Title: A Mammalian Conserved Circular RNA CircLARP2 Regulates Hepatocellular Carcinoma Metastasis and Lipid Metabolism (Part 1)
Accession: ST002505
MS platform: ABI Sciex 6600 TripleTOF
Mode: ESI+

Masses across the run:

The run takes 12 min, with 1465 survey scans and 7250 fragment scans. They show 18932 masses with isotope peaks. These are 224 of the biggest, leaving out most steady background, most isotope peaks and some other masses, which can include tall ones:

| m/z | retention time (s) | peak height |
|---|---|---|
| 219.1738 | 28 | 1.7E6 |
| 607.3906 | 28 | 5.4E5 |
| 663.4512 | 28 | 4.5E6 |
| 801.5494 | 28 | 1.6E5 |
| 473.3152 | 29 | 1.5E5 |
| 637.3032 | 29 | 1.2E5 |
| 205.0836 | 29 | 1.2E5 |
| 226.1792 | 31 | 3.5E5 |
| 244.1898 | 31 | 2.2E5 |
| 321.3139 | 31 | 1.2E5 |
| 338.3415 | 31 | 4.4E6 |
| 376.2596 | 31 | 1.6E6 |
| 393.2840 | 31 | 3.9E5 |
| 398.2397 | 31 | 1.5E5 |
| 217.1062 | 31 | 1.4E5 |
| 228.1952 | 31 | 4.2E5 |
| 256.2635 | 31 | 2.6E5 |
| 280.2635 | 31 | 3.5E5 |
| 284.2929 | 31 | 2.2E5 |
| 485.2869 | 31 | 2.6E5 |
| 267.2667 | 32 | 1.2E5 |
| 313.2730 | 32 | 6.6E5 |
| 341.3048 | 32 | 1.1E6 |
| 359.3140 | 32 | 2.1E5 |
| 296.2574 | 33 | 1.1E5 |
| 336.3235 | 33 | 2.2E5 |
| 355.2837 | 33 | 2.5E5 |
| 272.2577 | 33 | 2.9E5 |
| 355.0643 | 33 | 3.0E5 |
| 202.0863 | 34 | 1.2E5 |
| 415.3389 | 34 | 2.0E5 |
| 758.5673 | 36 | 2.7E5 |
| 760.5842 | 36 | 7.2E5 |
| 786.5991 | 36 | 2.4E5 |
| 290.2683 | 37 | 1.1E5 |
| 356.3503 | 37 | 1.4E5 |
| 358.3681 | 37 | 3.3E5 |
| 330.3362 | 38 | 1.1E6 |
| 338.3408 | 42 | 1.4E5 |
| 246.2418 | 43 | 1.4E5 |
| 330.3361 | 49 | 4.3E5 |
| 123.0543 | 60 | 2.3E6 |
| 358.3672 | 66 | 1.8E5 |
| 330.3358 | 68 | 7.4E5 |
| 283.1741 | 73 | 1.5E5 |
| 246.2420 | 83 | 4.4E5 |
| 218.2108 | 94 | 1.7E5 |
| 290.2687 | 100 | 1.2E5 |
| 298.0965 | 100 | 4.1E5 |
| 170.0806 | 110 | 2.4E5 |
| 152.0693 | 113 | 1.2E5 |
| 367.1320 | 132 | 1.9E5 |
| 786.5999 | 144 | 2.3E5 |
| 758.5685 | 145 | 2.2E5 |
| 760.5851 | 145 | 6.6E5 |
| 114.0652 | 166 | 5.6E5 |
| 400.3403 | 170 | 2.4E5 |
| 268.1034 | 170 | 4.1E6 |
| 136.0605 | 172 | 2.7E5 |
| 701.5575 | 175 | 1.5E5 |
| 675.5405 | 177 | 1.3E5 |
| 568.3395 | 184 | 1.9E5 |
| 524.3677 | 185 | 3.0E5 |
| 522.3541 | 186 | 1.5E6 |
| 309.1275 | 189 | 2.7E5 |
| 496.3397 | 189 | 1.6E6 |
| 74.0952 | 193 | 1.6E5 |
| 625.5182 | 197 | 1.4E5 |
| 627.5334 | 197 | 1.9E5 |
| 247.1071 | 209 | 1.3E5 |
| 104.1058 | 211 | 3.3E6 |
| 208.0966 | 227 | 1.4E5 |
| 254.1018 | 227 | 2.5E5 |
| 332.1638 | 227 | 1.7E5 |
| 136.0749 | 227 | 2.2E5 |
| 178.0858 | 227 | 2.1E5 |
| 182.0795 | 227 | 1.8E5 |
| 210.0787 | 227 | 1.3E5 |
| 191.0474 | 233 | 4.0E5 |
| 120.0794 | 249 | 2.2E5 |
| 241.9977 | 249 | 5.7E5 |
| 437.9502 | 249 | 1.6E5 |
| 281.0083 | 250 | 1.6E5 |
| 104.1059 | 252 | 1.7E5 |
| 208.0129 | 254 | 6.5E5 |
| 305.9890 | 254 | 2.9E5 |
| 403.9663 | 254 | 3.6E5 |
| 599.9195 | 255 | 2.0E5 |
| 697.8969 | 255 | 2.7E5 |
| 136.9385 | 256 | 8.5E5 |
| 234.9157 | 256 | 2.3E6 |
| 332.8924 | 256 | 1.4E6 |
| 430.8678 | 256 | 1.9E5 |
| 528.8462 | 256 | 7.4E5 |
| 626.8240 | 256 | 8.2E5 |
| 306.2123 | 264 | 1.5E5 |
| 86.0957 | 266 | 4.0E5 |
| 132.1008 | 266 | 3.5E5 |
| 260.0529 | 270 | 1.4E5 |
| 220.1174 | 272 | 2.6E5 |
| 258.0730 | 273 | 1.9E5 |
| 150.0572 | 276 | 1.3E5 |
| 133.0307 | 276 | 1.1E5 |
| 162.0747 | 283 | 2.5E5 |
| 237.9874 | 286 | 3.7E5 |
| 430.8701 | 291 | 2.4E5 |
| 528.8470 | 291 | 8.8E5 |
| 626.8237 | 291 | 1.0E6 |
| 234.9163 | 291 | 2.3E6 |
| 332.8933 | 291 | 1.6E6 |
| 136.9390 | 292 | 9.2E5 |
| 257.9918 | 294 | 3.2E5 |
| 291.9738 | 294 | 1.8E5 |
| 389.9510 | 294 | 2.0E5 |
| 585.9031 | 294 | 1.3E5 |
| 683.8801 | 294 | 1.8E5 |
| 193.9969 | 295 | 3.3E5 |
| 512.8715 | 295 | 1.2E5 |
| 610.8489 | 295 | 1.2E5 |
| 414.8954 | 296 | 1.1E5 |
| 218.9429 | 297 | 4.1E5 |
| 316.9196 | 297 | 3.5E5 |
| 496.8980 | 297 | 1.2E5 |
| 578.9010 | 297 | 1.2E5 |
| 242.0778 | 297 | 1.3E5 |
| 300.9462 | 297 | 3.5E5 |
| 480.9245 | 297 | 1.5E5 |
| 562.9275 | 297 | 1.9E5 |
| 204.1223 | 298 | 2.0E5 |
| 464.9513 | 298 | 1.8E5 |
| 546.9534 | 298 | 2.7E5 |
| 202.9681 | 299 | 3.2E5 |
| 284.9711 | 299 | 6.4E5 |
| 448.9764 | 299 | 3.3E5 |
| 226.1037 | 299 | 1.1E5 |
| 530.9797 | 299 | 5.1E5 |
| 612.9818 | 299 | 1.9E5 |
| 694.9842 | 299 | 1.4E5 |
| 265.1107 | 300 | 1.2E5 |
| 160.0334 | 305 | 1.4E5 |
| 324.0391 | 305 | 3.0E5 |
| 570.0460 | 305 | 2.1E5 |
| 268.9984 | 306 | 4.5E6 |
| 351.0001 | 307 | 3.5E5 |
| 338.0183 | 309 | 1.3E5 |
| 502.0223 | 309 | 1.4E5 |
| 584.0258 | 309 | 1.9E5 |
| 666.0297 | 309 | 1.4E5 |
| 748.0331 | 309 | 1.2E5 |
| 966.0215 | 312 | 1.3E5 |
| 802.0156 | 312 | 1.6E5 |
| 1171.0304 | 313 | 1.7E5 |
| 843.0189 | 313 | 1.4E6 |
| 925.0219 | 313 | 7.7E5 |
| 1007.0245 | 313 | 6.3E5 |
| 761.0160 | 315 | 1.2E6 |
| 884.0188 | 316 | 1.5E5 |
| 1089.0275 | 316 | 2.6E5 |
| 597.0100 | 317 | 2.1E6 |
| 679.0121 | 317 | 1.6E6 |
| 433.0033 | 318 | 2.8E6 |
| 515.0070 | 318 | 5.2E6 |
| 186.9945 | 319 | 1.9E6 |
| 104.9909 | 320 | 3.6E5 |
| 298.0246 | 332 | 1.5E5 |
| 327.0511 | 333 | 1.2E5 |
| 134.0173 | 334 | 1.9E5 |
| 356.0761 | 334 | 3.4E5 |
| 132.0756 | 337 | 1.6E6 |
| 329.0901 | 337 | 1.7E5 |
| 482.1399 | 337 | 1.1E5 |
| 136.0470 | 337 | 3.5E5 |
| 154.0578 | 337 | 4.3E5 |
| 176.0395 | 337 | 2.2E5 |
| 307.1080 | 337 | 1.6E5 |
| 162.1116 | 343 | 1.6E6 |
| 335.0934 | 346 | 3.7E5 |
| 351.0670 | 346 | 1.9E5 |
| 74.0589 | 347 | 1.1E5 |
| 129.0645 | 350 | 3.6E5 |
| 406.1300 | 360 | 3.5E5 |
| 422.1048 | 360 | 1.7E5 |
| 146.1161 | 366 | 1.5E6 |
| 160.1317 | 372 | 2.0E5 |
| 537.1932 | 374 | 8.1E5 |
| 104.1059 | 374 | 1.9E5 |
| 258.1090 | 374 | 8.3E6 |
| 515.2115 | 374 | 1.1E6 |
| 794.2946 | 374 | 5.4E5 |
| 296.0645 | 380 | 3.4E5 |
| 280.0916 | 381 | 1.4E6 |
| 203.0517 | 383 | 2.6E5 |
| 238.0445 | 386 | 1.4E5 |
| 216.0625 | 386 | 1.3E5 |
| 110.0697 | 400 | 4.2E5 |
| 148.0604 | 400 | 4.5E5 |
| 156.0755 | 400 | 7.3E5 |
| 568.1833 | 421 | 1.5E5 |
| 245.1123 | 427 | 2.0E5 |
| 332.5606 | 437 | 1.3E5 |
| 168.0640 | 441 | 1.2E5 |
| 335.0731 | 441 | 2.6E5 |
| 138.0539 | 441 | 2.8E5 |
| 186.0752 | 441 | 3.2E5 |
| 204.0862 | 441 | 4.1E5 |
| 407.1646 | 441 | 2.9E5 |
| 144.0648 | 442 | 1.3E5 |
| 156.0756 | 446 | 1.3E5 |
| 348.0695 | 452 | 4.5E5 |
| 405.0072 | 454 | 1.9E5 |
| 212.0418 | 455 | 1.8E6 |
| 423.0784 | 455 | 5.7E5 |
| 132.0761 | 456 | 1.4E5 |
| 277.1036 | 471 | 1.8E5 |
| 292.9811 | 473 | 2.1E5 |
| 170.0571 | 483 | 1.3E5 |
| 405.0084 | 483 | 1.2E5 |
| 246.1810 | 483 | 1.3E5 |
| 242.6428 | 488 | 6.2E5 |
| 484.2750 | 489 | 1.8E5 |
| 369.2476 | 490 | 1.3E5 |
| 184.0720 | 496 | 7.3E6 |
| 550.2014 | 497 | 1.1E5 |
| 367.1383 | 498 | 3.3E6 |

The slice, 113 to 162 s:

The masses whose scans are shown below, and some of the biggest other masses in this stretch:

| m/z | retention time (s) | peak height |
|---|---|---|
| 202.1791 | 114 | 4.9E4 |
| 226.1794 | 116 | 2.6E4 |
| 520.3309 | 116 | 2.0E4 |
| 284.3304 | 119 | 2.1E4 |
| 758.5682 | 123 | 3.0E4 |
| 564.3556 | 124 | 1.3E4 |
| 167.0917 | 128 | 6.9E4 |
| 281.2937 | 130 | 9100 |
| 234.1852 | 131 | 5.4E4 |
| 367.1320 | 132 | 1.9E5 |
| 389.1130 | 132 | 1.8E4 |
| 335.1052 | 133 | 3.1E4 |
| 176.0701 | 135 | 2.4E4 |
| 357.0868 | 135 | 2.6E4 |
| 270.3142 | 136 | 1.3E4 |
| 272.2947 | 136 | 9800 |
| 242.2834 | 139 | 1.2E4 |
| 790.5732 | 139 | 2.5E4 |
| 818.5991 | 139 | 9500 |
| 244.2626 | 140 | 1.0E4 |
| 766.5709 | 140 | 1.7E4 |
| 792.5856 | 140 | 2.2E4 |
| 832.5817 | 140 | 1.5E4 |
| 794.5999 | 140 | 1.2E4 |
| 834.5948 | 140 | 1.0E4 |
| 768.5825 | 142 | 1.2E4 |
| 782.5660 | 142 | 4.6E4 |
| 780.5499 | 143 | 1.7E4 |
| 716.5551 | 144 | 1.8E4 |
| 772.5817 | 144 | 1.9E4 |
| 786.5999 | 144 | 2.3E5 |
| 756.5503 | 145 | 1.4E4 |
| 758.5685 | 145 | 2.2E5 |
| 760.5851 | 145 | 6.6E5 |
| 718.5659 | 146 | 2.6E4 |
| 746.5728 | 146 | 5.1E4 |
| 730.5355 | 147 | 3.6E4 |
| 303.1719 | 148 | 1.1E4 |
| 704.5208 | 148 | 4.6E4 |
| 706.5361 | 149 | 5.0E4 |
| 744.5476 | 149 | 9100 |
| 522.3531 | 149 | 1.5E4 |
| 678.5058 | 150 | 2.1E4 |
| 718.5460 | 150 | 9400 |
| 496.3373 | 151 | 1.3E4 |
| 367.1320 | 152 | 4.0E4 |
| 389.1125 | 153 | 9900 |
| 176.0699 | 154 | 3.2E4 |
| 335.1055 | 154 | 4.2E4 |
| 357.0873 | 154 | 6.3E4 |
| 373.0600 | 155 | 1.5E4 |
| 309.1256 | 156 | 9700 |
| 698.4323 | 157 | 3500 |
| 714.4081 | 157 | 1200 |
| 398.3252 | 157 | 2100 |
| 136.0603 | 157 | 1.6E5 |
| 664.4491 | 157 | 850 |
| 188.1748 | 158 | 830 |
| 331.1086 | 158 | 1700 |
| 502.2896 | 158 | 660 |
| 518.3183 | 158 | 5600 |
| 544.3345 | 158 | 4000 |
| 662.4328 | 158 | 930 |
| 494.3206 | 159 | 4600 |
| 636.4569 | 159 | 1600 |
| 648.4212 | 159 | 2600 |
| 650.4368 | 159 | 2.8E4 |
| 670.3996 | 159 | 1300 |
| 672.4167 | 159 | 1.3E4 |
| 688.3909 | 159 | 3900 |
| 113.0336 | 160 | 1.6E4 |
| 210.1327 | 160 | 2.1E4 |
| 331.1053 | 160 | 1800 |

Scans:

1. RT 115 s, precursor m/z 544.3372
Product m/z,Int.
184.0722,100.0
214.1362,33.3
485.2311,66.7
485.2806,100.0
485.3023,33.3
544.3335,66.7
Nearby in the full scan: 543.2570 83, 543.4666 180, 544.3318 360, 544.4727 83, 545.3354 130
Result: Ion formula probably C28H51NO7P+.
Assigned peaks: 544.3335 = C28H51NO7P+ (precursor) | 485.3023 = C26H46O6P+ loss of C2H5NO | 184.0722 = C5H15NO4P+

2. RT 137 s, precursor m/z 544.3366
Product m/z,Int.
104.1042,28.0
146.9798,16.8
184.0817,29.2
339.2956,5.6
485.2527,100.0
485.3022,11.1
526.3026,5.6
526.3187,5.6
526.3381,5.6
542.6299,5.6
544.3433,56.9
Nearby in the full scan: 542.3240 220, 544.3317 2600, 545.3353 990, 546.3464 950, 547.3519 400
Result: No confident formula. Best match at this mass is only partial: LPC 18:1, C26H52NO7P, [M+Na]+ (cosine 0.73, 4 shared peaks).

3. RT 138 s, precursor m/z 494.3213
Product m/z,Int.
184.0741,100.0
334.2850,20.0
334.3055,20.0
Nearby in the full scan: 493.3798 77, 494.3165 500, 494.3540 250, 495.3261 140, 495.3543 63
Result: A weak lead: LPC 16:1, C24H48NO7P, [M+H]+. The spectrum may be mixed.

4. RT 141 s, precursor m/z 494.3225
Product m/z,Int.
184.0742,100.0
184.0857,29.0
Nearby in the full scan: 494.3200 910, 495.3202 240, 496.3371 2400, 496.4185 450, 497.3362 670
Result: A weak lead: LPC 16:1, C24H48NO7P, [M+H]+. This scan alone may not settle the call.

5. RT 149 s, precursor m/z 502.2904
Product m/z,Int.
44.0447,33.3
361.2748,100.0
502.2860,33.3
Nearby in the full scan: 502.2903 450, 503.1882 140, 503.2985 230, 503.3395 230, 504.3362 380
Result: A weak lead: LPE 18:1, C23H46NO7P, [M+Na]+. Another ion of the same compound would help confirm this.

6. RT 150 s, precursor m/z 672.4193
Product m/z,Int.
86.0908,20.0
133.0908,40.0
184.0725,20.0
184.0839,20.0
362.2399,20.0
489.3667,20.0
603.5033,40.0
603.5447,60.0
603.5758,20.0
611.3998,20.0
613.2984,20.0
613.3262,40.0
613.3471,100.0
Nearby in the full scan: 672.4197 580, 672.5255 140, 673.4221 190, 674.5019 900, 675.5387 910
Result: Ion formula probably C33H64NNaO9P+. This scan alone may not settle the call.

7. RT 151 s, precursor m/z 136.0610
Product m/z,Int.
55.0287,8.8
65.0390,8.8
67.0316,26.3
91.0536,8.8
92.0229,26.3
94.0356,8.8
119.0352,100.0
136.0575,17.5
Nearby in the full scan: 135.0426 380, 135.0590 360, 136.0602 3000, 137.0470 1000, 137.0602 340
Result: Level 2: Adenine | C5H5N5 | [M+H]+ | Nc1ncnc2[nH]cnc12.
Assigned peaks: 119.0352 = C5H3N4+ loss of NH3 | 92.0229 = C4H2N3+ loss of CH4N2 | 55.0287 = C2H3N2+ loss of C3H3N3

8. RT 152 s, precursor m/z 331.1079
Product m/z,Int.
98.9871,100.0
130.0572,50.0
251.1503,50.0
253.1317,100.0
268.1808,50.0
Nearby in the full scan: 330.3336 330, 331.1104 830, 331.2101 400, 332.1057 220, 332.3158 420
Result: Likely benzylpenilloic acid, CC1(C)SC(CNC(=O)Cc2ccccc2)NC1C(=O)O (C15H20N2O3S, [M+Na]+). Another ion of the same compound would help confirm this. The spectrum may be mixed.
Assigned peaks: 253.1317 = C14H18N2NaO+ loss of CH2O2S | 251.1503 = C15H20N2Na+ loss of SO3 | 98.9871 = C2H4NaOS+

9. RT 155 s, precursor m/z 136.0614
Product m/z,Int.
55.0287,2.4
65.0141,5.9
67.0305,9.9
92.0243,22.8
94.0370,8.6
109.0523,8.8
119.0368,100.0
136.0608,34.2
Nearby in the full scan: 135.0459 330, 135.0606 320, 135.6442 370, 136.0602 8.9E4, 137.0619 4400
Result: Ion formula C5H6N5+; adduct and structure open. This scan alone may not settle the call.

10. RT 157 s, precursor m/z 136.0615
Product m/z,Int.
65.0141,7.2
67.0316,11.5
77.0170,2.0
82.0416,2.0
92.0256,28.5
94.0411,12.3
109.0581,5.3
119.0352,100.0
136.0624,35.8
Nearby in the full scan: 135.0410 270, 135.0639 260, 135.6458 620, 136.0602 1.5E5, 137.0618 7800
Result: Neutral formula C5H5N5 ([M+H]+); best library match Adenine, SMILES Nc1ncnc2[nH]cnc12.
Assigned peaks: 136.0624 = C5H6N5+ (precursor) | 119.0352 = C5H3N4+ loss of NH3 | 94.0411 = C4H4N3+ loss of CH2N2 | 92.0256 = C4H2N3+ loss of CH4N2 | 65.0141 = C3HN2+ loss of C2H5N3

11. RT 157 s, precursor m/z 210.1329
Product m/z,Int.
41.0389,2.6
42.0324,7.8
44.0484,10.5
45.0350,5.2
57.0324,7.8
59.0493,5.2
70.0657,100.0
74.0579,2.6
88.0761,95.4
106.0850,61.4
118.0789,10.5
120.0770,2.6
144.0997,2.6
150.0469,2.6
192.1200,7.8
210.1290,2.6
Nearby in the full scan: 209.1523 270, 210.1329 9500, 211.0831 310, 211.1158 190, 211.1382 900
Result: Ion formula C8H20NO5+; adduct and structure open.
Assigned peaks: 106.0850 = C4H12NO2+ | 88.0761 = C4H10NO+ | 70.0657 = C4H8N+ | 59.0493 = C3H7O+ | 57.0324 = C3H5O+ | 44.0484 = C2H6N+ | 42.0324 = C2H4N+

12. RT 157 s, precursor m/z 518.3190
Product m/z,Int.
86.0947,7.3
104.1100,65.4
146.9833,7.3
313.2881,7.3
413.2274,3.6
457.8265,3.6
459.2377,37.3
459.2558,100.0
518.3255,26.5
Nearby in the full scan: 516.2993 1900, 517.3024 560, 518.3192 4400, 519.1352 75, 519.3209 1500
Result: Ion formula probably C24H50NNaO7P+. This scan alone may not settle the call. Much of the strong signal is not assigned to this ion.

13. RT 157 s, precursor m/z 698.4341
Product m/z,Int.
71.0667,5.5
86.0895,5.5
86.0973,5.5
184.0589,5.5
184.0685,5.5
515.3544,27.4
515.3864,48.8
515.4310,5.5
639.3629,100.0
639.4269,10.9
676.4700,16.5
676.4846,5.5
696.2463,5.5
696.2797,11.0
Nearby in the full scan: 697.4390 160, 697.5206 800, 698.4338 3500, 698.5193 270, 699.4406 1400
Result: C35H66NNaO9P+; most likely C35H66NO9P as [M+Na]+. No structure assigned. This scan alone may not settle the call.
Assigned peaks: 639.3629 = C32H57NaO9P+ loss of C3H9N | 86.0973 = C5H12N+

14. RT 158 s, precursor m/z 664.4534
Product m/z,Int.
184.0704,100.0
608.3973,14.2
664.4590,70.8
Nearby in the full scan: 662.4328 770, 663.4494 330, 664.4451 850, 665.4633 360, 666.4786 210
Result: Ion formula C34H67NO9P+; adduct and structure open. This scan alone may not settle the call.

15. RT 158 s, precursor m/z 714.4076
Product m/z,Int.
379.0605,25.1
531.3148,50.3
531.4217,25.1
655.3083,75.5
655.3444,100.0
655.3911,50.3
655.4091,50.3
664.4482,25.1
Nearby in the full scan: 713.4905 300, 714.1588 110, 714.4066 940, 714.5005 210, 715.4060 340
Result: Appears at about the same time as scan 13, and together they fit one molecule, C35H66NO9P, as [M+Na]+ there and [M+K]+ here. That would make the ion C35H66KNO9P+.

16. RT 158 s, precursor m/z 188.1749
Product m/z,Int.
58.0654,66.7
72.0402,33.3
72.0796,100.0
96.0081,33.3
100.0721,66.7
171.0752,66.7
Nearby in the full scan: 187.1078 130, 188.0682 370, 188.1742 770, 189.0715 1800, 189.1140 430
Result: Ion formula C9H22N3O+; adduct and structure open. This scan alone may not settle the call.

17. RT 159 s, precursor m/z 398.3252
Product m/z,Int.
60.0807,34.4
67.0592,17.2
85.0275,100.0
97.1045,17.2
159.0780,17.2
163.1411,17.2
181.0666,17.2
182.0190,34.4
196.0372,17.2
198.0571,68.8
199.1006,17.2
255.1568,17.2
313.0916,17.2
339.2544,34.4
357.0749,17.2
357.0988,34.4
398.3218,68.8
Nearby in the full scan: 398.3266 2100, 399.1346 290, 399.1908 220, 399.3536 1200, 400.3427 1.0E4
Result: Level 3: CAR 16:1 | C23H43NO4 | [M+H]+.
Assigned peaks: 398.3218 = C23H44NO4+ (precursor) | 339.2544 = C20H35O4+ loss of C3H9N | 255.1568 = C14H23O4+ | 85.0275 = C4H5O2+ | 60.0807 = C3H10N+

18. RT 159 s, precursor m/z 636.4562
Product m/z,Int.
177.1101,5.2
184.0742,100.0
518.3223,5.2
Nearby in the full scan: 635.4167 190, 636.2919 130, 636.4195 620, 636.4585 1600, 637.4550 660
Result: Likely the lipid PC 25:0 (C33H66NO8P, [M+H]+).

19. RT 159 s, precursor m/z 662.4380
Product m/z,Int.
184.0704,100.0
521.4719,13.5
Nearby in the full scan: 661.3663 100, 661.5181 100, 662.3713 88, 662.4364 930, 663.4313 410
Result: Ion formula probably C34H65NO9P+. This scan alone may not settle the call.

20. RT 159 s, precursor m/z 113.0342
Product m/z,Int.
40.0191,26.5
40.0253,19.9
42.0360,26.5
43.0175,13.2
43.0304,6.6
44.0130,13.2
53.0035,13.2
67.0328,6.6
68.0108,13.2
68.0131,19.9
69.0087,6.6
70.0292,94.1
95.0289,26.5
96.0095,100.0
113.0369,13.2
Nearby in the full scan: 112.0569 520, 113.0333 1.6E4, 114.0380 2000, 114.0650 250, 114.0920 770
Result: Putatively Uracil (C4H4N2O2, [M+H]+): Oc1ccnc(O)n1.
Assigned peaks: 70.0292 = C3H4NO+ loss of HNCO | 69.0087 = C2HN2O+ loss of C2H4O | 68.0131 = C3H2NO+ loss of CH3NO | 53.0035 = C3HO+ loss of CH4N2O | 44.0130 = CH2NO+ loss of C3H3NO | 43.0175 = C2H3O+ loss of C2H2N2O | 40.0191 = C2H2N+ loss of C2H3NO2

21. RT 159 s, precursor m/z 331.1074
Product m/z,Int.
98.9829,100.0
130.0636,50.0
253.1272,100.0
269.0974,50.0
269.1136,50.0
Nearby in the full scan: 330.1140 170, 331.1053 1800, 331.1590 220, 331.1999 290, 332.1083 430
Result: Likely benzylpenilloic acid, CC1(C)SC(CNC(=O)Cc2ccccc2)NC1C(=O)O (C15H20N2O3S, [M+Na]+). Another ion of the same compound would help confirm this.
Assigned peaks: 269.1136 = C15H18NaO3+ loss of H2N2S

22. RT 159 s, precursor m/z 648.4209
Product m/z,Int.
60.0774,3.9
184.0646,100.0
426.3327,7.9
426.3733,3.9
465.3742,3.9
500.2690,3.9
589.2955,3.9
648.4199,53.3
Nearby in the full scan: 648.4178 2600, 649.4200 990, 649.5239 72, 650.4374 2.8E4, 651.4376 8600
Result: A weak lead: PS 27:0, C33H64NO10P, [M+H-H2O]+. This scan alone may not settle the call.
Assigned peaks: 648.4199 = C33H63NO9P+ (precursor) | 426.3327 = C21H49NO5P+

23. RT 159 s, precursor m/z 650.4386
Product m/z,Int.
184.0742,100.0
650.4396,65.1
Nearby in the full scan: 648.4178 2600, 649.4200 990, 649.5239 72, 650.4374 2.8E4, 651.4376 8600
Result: Appears at about the same time as scan 6, and the two masses fit one molecule, C33H64NO9P, as [M+Na]+ there and [M+H]+ here. The ion is then C33H65NO9P+.

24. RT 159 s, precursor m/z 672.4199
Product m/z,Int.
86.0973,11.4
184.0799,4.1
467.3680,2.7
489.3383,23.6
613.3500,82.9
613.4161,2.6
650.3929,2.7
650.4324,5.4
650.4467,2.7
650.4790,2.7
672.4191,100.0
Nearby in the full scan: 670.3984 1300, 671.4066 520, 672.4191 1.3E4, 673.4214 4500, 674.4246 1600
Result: A weak lead: PC 25:1;O, C33H64NO9P, [M+Na]+. This scan alone may not settle the call.
Assigned peaks: 672.4191 = C33H64NNaO9P+ (precursor) | 613.3500 = C30H55NaO9P+ loss of C3H9N | 184.0799 = C5H14NO6+ | 86.0973 = C5H12N+

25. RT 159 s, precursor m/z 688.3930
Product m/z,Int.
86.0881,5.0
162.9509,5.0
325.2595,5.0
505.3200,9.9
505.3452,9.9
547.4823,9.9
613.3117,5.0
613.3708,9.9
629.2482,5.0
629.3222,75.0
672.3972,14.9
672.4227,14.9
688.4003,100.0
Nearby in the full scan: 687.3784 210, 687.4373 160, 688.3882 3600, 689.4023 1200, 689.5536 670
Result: Elutes with scan 24, and together they fit one molecule, C33H64NO9P, as [M+Na]+ there and [M+K]+ here. So this ion is probably C33H64KNO9P+.
Assigned peaks: 688.4003 = C33H64KNO9P+ (precursor) | 629.3222 = C30H55KO9P+ loss of C3H9N | 505.3200 = C28H51KO3P+

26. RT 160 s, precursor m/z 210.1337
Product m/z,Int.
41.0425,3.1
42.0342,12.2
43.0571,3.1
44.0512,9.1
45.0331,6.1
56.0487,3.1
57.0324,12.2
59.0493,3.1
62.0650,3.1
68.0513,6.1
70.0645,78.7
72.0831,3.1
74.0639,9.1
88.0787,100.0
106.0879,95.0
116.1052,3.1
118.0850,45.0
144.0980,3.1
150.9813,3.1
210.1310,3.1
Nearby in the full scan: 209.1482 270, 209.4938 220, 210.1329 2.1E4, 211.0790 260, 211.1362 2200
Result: Ion formula probably C8H20NO5+. This scan alone may not settle the call. Much of the strong signal is not assigned to this ion.

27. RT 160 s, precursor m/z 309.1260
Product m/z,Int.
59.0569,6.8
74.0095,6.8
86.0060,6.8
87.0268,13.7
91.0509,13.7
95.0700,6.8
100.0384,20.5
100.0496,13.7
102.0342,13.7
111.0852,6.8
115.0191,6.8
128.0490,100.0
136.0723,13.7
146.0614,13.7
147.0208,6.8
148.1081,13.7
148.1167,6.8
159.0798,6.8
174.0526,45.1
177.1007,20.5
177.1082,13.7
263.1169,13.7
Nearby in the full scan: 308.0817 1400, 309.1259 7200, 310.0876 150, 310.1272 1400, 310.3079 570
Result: Appears at about the same time as scan 8, and the two masses fit one molecule, C15H20N2O3S, as [M+Na]+ there and [M+H]+ here. Likely benzylpenilloic acid, CC1(C)SC(CNC(=O)Cc2ccccc2)NC1C(=O)O (C15H20N2O3S, [M+H]+). Class: Carboxylic acids and derivatives.
Ranked candidates for C15H20N2O3S [M+H]+: benzylpenilloic acid, CC1(C)SC(CNC(=O)Cc2ccccc2)NC1C(=O)O 0.75 | other 0.25
Assigned peaks: 177.1007 = C10H13N2O+ | 159.0798 = C11H11O+ | 147.0208 = C4H7N2O2S+ | 128.0490 = C9H6N+ | 102.0342 = C7H4N+ | 100.0384 = C4H6NO2+ | 91.0509 = C2H7N2O2+ | 87.0268 = C4H7S+ | 86.0060 = C3H4NS+

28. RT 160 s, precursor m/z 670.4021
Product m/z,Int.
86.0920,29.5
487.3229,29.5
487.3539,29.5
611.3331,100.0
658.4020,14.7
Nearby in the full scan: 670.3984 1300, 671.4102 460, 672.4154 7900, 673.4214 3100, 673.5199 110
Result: Ion formula probably C33H62NNaO9P+. Another ion of the same compound would help confirm this.
Assigned peaks: 611.3331 = C30H53NaO9P+ loss of C3H9N

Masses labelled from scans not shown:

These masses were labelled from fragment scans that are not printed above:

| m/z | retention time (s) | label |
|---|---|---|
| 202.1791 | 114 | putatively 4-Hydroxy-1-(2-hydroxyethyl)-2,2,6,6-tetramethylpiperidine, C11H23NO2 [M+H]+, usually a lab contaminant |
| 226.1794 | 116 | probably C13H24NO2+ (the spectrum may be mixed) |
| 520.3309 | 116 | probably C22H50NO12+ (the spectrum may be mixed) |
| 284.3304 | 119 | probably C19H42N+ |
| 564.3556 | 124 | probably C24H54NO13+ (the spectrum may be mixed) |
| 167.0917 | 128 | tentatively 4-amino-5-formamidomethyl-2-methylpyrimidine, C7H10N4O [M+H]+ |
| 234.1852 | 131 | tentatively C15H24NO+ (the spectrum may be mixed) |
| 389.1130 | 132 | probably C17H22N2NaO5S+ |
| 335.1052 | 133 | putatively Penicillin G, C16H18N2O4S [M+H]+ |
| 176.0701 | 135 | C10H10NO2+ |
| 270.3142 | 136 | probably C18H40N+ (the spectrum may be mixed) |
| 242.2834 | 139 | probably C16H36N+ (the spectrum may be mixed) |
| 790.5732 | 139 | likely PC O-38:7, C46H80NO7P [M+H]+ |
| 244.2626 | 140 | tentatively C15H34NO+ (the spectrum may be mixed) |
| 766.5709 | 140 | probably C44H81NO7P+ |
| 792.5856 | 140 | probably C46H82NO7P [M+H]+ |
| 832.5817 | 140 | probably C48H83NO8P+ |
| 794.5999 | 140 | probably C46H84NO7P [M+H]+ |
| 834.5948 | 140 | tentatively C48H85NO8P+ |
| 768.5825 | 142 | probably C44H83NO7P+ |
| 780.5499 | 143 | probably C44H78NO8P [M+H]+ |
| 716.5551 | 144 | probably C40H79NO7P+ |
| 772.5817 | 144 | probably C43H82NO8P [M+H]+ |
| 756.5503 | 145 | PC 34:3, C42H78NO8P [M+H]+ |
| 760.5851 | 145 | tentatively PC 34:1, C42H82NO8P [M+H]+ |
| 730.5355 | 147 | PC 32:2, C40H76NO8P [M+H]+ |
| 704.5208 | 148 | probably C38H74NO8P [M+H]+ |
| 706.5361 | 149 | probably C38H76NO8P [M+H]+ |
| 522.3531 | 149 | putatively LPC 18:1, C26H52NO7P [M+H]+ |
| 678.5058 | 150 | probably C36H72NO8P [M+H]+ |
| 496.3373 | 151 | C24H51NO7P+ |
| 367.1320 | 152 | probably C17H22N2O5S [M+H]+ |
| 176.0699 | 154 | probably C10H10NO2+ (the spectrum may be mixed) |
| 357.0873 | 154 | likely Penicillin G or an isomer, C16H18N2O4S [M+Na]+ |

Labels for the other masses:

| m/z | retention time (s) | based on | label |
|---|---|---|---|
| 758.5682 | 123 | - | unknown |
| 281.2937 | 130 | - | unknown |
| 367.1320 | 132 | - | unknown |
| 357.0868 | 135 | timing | probably [M+Na]+ of the molecule that gives 335.1052 (putatively Penicillin G) |
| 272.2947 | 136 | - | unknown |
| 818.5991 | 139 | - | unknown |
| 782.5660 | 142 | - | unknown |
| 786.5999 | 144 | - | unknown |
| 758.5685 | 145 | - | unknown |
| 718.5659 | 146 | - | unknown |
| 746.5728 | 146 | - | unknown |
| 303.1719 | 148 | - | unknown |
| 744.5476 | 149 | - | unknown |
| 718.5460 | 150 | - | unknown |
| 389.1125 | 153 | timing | probably [M+Na]+ of the molecule that gives 367.1320 (C17H22N2O5S) |
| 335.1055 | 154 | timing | probably [M+H]+ of the molecule that gives 357.0873 (likely Penicillin G or an isomer) |
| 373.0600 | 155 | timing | probably [M+K]+ of the molecule that gives 357.0873 (likely Penicillin G or an isomer) |
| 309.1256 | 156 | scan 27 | likely benzylpenilloic acid, C15H20N2O3S [M+H]+ |
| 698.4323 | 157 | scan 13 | probably C35H66NO9P [M+Na]+ |
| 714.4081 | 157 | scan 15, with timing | probably [M+K]+ of the molecule that gives 698.4323 (C35H66NO9P) |
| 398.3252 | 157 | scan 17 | CAR 16:1, C23H43NO4 [M+H]+ |
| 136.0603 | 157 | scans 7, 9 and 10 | putatively Adenine, C5H5N5 [M+H]+ |
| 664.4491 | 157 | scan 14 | probably C34H67NO9P+ |
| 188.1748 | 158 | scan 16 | probably C9H22N3O+ |
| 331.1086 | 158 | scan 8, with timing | probably [M+Na]+ of the molecule that gives 309.1256 (likely benzylpenilloic acid) |
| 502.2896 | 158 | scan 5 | tentatively LPE 18:1, C23H46NO7P [M+Na]+ |
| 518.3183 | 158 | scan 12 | tentatively C24H50NNaO7P+ (the spectrum may be mixed) |
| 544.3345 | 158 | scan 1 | tentatively C28H51NO7P+ |
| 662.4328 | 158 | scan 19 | tentatively C34H65NO9P+ |
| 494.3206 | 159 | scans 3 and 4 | tentatively LPC 16:1, C24H48NO7P [M+H]+ (the spectrum may be mixed) |
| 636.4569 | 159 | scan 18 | likely PC 25:0, C33H66NO8P [M+H]+ |
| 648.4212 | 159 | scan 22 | tentatively PS 27:0, C33H64NO10P [M+H-H2O]+ |
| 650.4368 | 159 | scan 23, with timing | probably [M+H]+ of the molecule that gives 672.4167 (tentatively PC 25:1;O) |
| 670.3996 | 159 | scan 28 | tentatively C33H62NNaO9P+ |
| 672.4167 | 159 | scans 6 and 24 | tentatively PC 25:1;O, C33H64NO9P [M+Na]+ |
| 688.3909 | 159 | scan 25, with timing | probably [M+K]+ of the molecule that gives 672.4167 (tentatively PC 25:1;O) |
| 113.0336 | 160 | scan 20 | putatively Uracil, C4H4N2O2 [M+H]+ |
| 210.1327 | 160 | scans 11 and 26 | C8H20NO5+ |
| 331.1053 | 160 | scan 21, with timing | probably [M+Na]+ of the molecule that gives 309.1256 (likely benzylpenilloic acid) |

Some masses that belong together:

- At 133 s, 2 masses probably come from one molecule, putatively Penicillin G (C16H18N2O4S): 335.1052 [M+H]+ and 357.0868 [M+Na]+.
- At 152 s, 2 masses probably come from one molecule, C17H22N2O5S: 367.1320 [M+H]+ and 389.1125 [M+Na]+.
- At 154 s, 3 masses probably come from one molecule, likely Penicillin G or an isomer (C16H18N2O4S): 357.0873 [M+Na]+, 335.1055 [M+H]+ and 373.0600 [M+K]+.
- At 156 s, 3 masses probably come from one molecule, likely benzylpenilloic acid (C15H20N2O3S): 309.1256 [M+H]+, 331.1053 [M+Na]+ and 331.1086 [M+Na]+.
- At 157 s, 2 masses probably come from one molecule, C35H66NO9P: 698.4323 [M+Na]+ and 714.4081 [M+K]+.
- At 159 s, 3 masses probably come from one molecule, tentatively PC 25:1;O (C33H64NO9P): 672.4167 [M+Na]+, 650.4368 [M+H]+ and 688.3909 [M+K]+.